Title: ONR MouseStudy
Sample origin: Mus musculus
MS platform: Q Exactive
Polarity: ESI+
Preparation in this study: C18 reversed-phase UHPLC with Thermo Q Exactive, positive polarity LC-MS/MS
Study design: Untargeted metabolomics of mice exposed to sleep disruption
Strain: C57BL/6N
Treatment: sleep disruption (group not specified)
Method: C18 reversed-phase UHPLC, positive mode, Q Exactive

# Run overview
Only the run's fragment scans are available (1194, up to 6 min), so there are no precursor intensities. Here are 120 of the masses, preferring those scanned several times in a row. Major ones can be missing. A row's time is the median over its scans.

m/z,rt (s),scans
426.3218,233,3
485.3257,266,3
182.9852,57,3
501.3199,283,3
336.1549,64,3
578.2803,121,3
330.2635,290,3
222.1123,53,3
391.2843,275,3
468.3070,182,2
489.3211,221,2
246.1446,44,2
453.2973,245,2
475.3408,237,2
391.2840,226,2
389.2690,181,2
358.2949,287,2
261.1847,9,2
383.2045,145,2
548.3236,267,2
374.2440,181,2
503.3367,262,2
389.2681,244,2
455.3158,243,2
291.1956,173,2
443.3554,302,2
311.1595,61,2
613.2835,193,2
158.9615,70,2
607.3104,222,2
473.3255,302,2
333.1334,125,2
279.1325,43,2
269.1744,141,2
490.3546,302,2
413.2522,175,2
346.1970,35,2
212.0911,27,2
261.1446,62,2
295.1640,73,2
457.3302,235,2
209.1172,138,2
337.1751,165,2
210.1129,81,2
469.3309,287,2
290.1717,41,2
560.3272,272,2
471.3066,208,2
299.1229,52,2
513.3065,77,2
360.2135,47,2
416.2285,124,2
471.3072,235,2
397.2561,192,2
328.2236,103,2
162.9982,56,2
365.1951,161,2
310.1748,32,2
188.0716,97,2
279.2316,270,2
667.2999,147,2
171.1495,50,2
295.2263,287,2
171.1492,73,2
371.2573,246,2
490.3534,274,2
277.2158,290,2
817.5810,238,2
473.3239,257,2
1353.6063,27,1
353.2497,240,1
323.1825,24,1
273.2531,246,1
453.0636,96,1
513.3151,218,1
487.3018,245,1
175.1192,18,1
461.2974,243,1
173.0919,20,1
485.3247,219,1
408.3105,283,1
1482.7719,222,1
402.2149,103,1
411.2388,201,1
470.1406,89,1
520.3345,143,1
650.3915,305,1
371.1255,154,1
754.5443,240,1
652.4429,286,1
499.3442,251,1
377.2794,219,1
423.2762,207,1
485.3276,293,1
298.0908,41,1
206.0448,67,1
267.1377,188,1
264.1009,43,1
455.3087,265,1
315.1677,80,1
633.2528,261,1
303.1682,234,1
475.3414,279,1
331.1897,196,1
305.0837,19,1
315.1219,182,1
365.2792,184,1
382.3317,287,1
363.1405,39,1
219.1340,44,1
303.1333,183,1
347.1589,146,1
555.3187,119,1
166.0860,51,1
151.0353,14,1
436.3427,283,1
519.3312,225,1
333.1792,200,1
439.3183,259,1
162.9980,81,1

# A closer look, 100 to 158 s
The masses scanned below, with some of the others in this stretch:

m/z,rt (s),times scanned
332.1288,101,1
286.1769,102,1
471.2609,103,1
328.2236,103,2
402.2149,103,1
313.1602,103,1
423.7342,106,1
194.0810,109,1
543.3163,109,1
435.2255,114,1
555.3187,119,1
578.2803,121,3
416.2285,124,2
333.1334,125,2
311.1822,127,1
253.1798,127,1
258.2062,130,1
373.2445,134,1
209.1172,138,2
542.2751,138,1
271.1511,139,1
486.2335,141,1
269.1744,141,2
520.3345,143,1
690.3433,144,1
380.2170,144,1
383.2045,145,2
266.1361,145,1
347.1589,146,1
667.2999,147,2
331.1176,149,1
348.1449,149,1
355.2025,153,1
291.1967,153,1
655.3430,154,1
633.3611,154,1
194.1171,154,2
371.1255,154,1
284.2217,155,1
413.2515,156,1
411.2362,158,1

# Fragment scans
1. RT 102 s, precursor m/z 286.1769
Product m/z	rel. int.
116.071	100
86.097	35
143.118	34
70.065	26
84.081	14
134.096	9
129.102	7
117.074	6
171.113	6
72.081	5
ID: Tentatively Ala-Val-Pro, CC(N)C(=O)NC(C(=O)N1CCCC1C(=O)O)C(C)C or a related isomer (C13H23N3O4, [M+H]+). (p = 0.50). Likely class: Carboxylic acids and derivatives.
Peaks:
70.065 C4H8N+
72.081 C4H10N+
84.081 C5H10N+
86.097 C5H12N+
116.071 C5H10NO2+
129.102 C6H13N2O+
134.096 C9H12N+
143.118 C7H15N2O+
171.113 C8H15N2O2+

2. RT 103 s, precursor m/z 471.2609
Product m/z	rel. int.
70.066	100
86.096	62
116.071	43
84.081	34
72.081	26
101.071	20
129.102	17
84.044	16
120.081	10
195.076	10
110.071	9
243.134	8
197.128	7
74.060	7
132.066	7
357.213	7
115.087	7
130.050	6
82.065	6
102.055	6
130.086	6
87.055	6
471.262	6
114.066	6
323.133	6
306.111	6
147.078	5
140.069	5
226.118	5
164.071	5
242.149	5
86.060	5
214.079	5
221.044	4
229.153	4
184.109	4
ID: Fragments with one fitting formula: 132.066 C5H10NO3+, 130.050 C5H8NO3+, 120.081 C8H10N+, 116.071 C5H10NO2+, 115.087 C5H11N2O+, 102.055 C4H8NO2+, 101.071 C4H9N2O+, 87.055 C3H7N2O+, 86.096 C5H12N+, 84.081 C5H10N+, 84.044 C4H6NO+, 82.065 C5H8N+, 74.060 C3H8NO+, 72.081 C4H10N+, 70.066 C4H8N+. Possible markers: 86.096 (leucine or isoleucine immonium), 84.081 (lysine or pipecolate immonium), 84.044 (glutamate or glutamine fragment).

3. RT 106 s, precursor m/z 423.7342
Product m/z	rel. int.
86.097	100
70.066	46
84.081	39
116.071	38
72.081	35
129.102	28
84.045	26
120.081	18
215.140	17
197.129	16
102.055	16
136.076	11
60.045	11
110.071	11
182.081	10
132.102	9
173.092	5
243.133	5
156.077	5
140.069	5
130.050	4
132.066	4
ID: Fragments with one fitting formula: 120.081 C8H10N+, 116.071 C5H10NO2+, 102.055 C4H8NO2+, 86.097 C5H12N+, 84.081 C5H10N+, 84.045 C4H6NO+, 72.081 C4H10N+, 70.066 C4H8N+, 60.045 C2H6NO+. Possible markers: 120.081 (phenylalanine immonium), 86.097 (leucine or isoleucine immonium), 84.081 (lysine or pipecolate immonium).

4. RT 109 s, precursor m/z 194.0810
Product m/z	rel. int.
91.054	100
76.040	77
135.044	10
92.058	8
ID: Phenylacetylglycine, O=C(O)CNC(=O)Cc1ccccc1; C10H11NO3, [M+H]+. No standard was run. (p = 0.93). Likely class: Carboxylic acids and derivatives.
Peaks:
76.040 C2H6NO2+
91.054 C7H7+ benzyl/tropylium
135.044 C8H7O2+
Ranked candidates for C10H11NO3 [M+H]+:
Phenylacetylglycine, O=C(O)CNC(=O)Cc1ccccc1 93%
something else 7%

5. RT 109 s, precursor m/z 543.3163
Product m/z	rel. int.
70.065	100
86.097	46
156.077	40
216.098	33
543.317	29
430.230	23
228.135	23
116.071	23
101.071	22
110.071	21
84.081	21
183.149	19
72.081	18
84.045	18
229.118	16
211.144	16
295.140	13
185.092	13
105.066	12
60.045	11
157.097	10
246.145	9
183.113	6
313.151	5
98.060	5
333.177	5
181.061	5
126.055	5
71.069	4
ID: Ion C24H43N6O8+, likely [M+H]+ of C24H42N6O8; structure open. (p = 0.95). Likely class: Polypeptides.
Peaks:
60.045 C2H6NO+
70.065 C4H8N+
72.081 C4H10N+
84.045 C4H6NO+
84.081 C5H10N+
86.097 C5H12N+
98.060 C5H8NO+
101.071 C4H9N2O+
105.066 C3H9N2O2+
110.071 C5H8N3+
116.071 C5H10NO2+
126.055 C6H8NO2+
156.077 C6H10N3O2+
157.097 C7H13N2O2+
181.061 C8H9N2O3+
183.113 C9H15N2O2+
183.149 C10H19N2O+
185.092 C8H13N2O3+
211.144 C11H19N2O2+
216.098 C8H14N3O4+
228.135 C10H18N3O3+
246.145 C10H20N3O4+
313.151 C13H21N4O5+
333.177 C13H25N4O6+
430.230 C18H32N5O7+
543.317 C24H43N6O8+ precursor

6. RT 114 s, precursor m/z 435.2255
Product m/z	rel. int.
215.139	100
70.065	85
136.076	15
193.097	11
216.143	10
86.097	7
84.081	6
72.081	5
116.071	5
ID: Ion C21H31N4O6+, likely [M+H]+ of C21H30N4O6; structure open. (p = 0.99). Likely class: Polypeptides.
Peaks:
70.065 C4H8N+
72.081 C4H10N+
84.081 C5H10N+
86.097 C5H12N+
116.071 C5H10NO2+
136.076 C8H10NO+
193.097 C10H13N2O2+
215.139 C10H19N2O3+
Ranked candidates for C21H30N4O6 [M+H]+:
CC(C)C(NC(=O)C1CCCN1C(=O)C(Cc1ccc(O)cc1)NC(=O)CN)C(=O)O (in silico) 21%
something else 79%

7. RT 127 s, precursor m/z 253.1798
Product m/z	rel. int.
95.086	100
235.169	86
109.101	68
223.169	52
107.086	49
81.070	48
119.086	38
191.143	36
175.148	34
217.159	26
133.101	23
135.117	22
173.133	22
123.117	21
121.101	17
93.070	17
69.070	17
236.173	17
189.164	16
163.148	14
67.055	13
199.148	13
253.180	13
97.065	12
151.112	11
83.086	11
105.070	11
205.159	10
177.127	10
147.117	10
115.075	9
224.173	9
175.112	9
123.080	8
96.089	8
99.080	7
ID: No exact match. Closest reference: b-Caryophyllene oxide, C=C1CCC2OC2(C)CCC2C1CC2(C)C ([M+H]+ 221.1900), shifted by +31.9898 (+O2). So [M+H]+ of C15H24O3. The formula is firmer than the structure.
Peaks:
67.055 C5H7+
69.070 C5H9+
81.070 C6H9+
83.086 C6H11+
93.070 C7H9+
95.086 C7H11+
97.065 C6H9O+
105.070 C8H9+
107.086 C8H11+
109.101 C8H13+
115.075 C6H11O2+
119.086 C9H11+
121.101 C9H13+
123.080 C8H11O+
123.117 C9H15+
133.101 C10H13+
135.117 C10H15+
147.117 C11H15+
151.112 C10H15O+
163.148 C12H19+
175.148 C13H19+
235.169 C15H23O2+
253.180 C15H25O3+ precursor

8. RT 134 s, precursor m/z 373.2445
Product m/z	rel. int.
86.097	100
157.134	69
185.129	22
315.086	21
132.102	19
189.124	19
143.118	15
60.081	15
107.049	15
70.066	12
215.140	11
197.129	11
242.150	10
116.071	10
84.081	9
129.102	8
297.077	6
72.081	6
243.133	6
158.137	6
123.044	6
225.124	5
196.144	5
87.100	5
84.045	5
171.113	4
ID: Ion C17H33N4O5+, likely [M+H]+ of C17H32N4O5; structure open. (p = 0.96). Likely class: Polypeptides.
Peaks:
60.081 C3H10N+
70.066 C4H8N+
72.081 C4H10N+
84.045 C4H6NO+
84.081 C5H10N+
86.097 C5H12N+
107.049 C7H7O+
116.071 C5H10NO2+
123.044 C7H7O2+
129.102 C6H13N2O+
132.102 C6H14NO2+
143.118 C7H15N2O+
157.134 C8H17N2O+
171.113 C8H15N2O2+
185.129 C9H17N2O2+
189.124 C8H17N2O3+
196.144 C10H18N3O+
197.129 C10H17N2O2+
215.140 C10H19N2O3+
225.124 C11H17N2O3+
242.150 C11H20N3O3+
243.133 C11H19N2O4+

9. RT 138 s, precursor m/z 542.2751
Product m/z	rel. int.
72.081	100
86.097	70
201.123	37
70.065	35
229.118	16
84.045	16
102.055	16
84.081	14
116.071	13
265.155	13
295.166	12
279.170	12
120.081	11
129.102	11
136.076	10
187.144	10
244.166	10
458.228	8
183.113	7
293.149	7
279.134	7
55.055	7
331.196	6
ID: Ion C25H40N3O10+, likely [M+H]+ of C25H39N3O10; structure open. (p = 0.86). Likely class: Carboxylic acids and derivatives.
Peaks:
55.055 C4H7+
70.065 C4H8N+
72.081 C4H10N+
84.045 C4H6NO+
84.081 C5H10N+
86.097 C5H12N+
102.055 C4H8NO2+
116.071 C5H10NO2+
120.081 C8H10N+
129.102 C6H13N2O+
136.076 C8H10NO+
183.113 C9H15N2O2+
187.144 C9H19N2O2+
201.123 C9H17N2O3+
229.118 C10H17N2O4+
244.166 C11H22N3O3+
265.155 C14H21N2O3+
279.134 C14H19N2O4+
279.170 C15H23N2O3+
293.149 C15H21N2O4+
295.166 C15H23N2O4+
458.228 C24H32N3O6+
Ranked candidates for C25H39N3O10 [M+H]+:
CCC(C)C(NC(=O)C(NCC(=O)C(O)C(O)C(O)CO)C(C)O)C(=O)NC(Cc1ccccc1)C(=O)O (in silico) 17%
something else 83%

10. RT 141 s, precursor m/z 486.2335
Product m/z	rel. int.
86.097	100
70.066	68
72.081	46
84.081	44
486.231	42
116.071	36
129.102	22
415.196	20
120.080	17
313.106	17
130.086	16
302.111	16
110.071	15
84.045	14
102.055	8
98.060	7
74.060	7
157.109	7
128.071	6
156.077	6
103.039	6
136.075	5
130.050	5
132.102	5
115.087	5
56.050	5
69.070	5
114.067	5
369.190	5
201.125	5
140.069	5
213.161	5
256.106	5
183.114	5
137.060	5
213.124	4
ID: Fragments with one fitting formula: 132.102 C6H14NO2+, 130.050 C5H8NO3+, 120.080 C8H10N+, 116.071 C5H10NO2+, 115.087 C5H11N2O+, 103.039 C4H7O3+, 102.055 C4H8NO2+, 86.097 C5H12N+, 84.081 C5H10N+, 84.045 C4H6NO+, 74.060 C3H8NO+, 72.081 C4H10N+, 70.066 C4H8N+, 69.070 C5H9+, 56.050 C3H6N+. Possible markers: 120.080 (phenylalanine immonium), 86.097 (leucine or isoleucine immonium), 84.081 (lysine or pipecolate immonium).

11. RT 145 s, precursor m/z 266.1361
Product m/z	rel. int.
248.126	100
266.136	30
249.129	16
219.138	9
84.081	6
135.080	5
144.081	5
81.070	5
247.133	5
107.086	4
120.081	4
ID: Ion C12H21NNaO4+, likely [M+Na]+ of C12H21NO4; structure open. (p = 0.94). Likely class: Carboxylic acids and derivatives.
Peaks:
81.070 C6H9+
84.081 C5H10N+
107.086 C8H11+
120.081 C8H10N+
135.080 C9H11O+
144.081 C10H10N+
248.126 C12H19NNaO3+
266.136 C12H21NNaO4+ precursor

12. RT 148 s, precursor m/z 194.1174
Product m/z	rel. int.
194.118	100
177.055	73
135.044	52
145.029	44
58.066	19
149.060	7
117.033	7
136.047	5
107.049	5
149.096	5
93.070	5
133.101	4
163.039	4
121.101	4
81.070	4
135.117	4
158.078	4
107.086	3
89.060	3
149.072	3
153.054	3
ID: Best ion formula, uncertain: C11H16NO2+.

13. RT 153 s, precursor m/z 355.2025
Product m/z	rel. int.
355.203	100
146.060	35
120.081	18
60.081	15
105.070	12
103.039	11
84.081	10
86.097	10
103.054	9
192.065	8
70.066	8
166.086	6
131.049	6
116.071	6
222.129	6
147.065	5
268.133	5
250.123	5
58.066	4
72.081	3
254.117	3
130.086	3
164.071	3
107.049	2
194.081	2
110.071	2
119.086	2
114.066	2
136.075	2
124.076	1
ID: Ion C21H27N2O3+, likely [M]+ of C21H27N2O3; structure open. (p = 0.90). Likely class: Carboxylic acids and derivatives.
Peaks:
58.066 C3H8N+
60.081 C3H10N+
70.066 C4H8N+
72.081 C4H10N+
84.081 C5H10N+
86.097 C5H12N+
103.039 C4H7O3+
103.054 C8H7+
105.070 C8H9+
107.049 C7H7O+
116.071 C5H10NO2+
119.086 C9H11+
120.081 C8H10N+
124.076 C7H10NO+
130.086 C6H12NO2+
131.049 C9H7O+
136.075 C8H10NO+
146.060 C9H8NO+
164.071 C9H10NO2+
166.086 C9H12NO2+
192.065 C10H10NO3+
194.081 C10H12NO3+
222.129 C16H16N+
250.123 C17H16NO+
254.117 C16H16NO2+
268.133 C17H18NO2+
355.203 C21H27N2O3+ precursor
Ranked candidates for C21H27N2O3 [M]+:
C[N+](C)(C)C(Cc1ccccc1)C(=O)NC(Cc1ccccc1)C(=O)O (in silico) 22%
something else 78%

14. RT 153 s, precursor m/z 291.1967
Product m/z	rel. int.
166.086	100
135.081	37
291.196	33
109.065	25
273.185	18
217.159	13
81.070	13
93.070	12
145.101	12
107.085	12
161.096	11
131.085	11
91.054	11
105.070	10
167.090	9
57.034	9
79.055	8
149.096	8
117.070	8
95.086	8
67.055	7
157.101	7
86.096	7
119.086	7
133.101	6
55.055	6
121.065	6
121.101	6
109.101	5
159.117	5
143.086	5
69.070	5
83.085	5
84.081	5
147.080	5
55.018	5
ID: Composition C18H27O3+; not identified further. (p = 1.00).
Peaks:
55.018 C3H3O+
55.055 C4H7+
57.034 C3H5O+
67.055 C5H7+
69.070 C5H9+
79.055 C6H7+
81.070 C6H9+
83.085 C6H11+
91.054 C7H7+
93.070 C7H9+
95.086 C7H11+
105.070 C8H9+
107.085 C8H11+
109.065 C7H9O+
109.101 C8H13+
117.070 C9H9+
119.086 C9H11+
121.065 C8H9O+
121.101 C9H13+
131.085 C10H11+
133.101 C10H13+
135.081 C9H11O+
143.086 C11H11+
145.101 C11H13+
147.080 C10H11O+
149.096 C10H13O+
157.101 C12H13+
159.117 C12H15+
161.096 C11H13O+
217.159 C15H21O+
273.185 C18H25O2+
291.196 C18H27O3+ precursor

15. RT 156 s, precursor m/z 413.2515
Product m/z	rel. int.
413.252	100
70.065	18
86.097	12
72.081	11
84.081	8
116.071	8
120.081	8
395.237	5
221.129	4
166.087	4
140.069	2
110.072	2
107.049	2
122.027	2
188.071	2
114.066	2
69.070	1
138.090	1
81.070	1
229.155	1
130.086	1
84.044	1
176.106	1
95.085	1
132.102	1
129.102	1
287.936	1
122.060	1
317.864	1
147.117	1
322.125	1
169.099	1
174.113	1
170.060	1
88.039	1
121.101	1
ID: Fragments with one fitting formula: 174.113 C8H16NO3+, 147.117 C11H15+, 121.101 C9H13+, 120.081 C8H10N+, 116.071 C5H10NO2+, 95.085 C7H11+, 88.039 C3H6NO2+, 86.097 C5H12N+, 84.081 C5H10N+, 84.044 C4H6NO+, 81.070 C6H9+, 72.081 C4H10N+, 70.065 C4H8N+, 69.070 C5H9+. Possible markers: 120.081 (phenylalanine immonium), 86.097 (leucine or isoleucine immonium), 84.081 (lysine or pipecolate immonium).

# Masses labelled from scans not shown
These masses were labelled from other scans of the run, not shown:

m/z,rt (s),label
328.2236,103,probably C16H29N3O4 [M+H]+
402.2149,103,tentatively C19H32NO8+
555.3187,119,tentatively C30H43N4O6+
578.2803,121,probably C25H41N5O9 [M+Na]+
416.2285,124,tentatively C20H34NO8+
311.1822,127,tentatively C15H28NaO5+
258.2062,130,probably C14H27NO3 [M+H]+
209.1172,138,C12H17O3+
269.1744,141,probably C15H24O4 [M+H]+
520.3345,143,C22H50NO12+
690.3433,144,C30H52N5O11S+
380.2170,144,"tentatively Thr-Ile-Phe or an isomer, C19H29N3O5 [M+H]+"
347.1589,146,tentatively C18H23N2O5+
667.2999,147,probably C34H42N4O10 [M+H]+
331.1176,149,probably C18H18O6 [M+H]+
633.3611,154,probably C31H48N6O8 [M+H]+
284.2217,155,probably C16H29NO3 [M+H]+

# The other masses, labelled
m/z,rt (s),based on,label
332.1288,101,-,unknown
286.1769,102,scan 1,"tentatively Ala-Val-Pro or an isomer, C13H23N3O4 [M+H]+"
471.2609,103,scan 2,unknown
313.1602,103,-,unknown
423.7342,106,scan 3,unknown
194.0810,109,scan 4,"Phenylacetylglycine, C10H11NO3 [M+H]+"
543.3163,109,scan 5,probably C24H42N6O8 [M+H]+
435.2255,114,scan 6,probably C21H30N4O6 [M+H]+
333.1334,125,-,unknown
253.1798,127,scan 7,probably C15H24O3 [M+H]+
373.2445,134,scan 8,probably C17H32N4O5 [M+H]+
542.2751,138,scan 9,probably C25H39N3O10 [M+H]+
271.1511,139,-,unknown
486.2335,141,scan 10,unknown
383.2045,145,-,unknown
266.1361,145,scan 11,probably C12H21NO4 [M+Na]+
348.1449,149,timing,probably [M+NH4]+ of the molecule that gives 331.1176 (C18H18O6)
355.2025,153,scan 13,probably C21H27N2O3 [M]+
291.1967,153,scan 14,C18H27O3+
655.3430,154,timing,probably [M+Na]+ of the molecule that gives 633.3611 (C31H48N6O8)
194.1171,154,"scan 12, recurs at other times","tentatively C11H16NO2+ (perhaps background, or a peak's tail)"
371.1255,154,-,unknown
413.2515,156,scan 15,unknown
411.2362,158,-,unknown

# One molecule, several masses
- At 149 s, 2 masses probably come from one molecule, C18H18O6: 331.1176 [M+H]+ and 348.1449 [M+NH4]+.
- At 154 s, 2 masses probably come from one molecule, C31H48N6O8: 633.3611 [M+H]+ and 655.3430 [M+Na]+.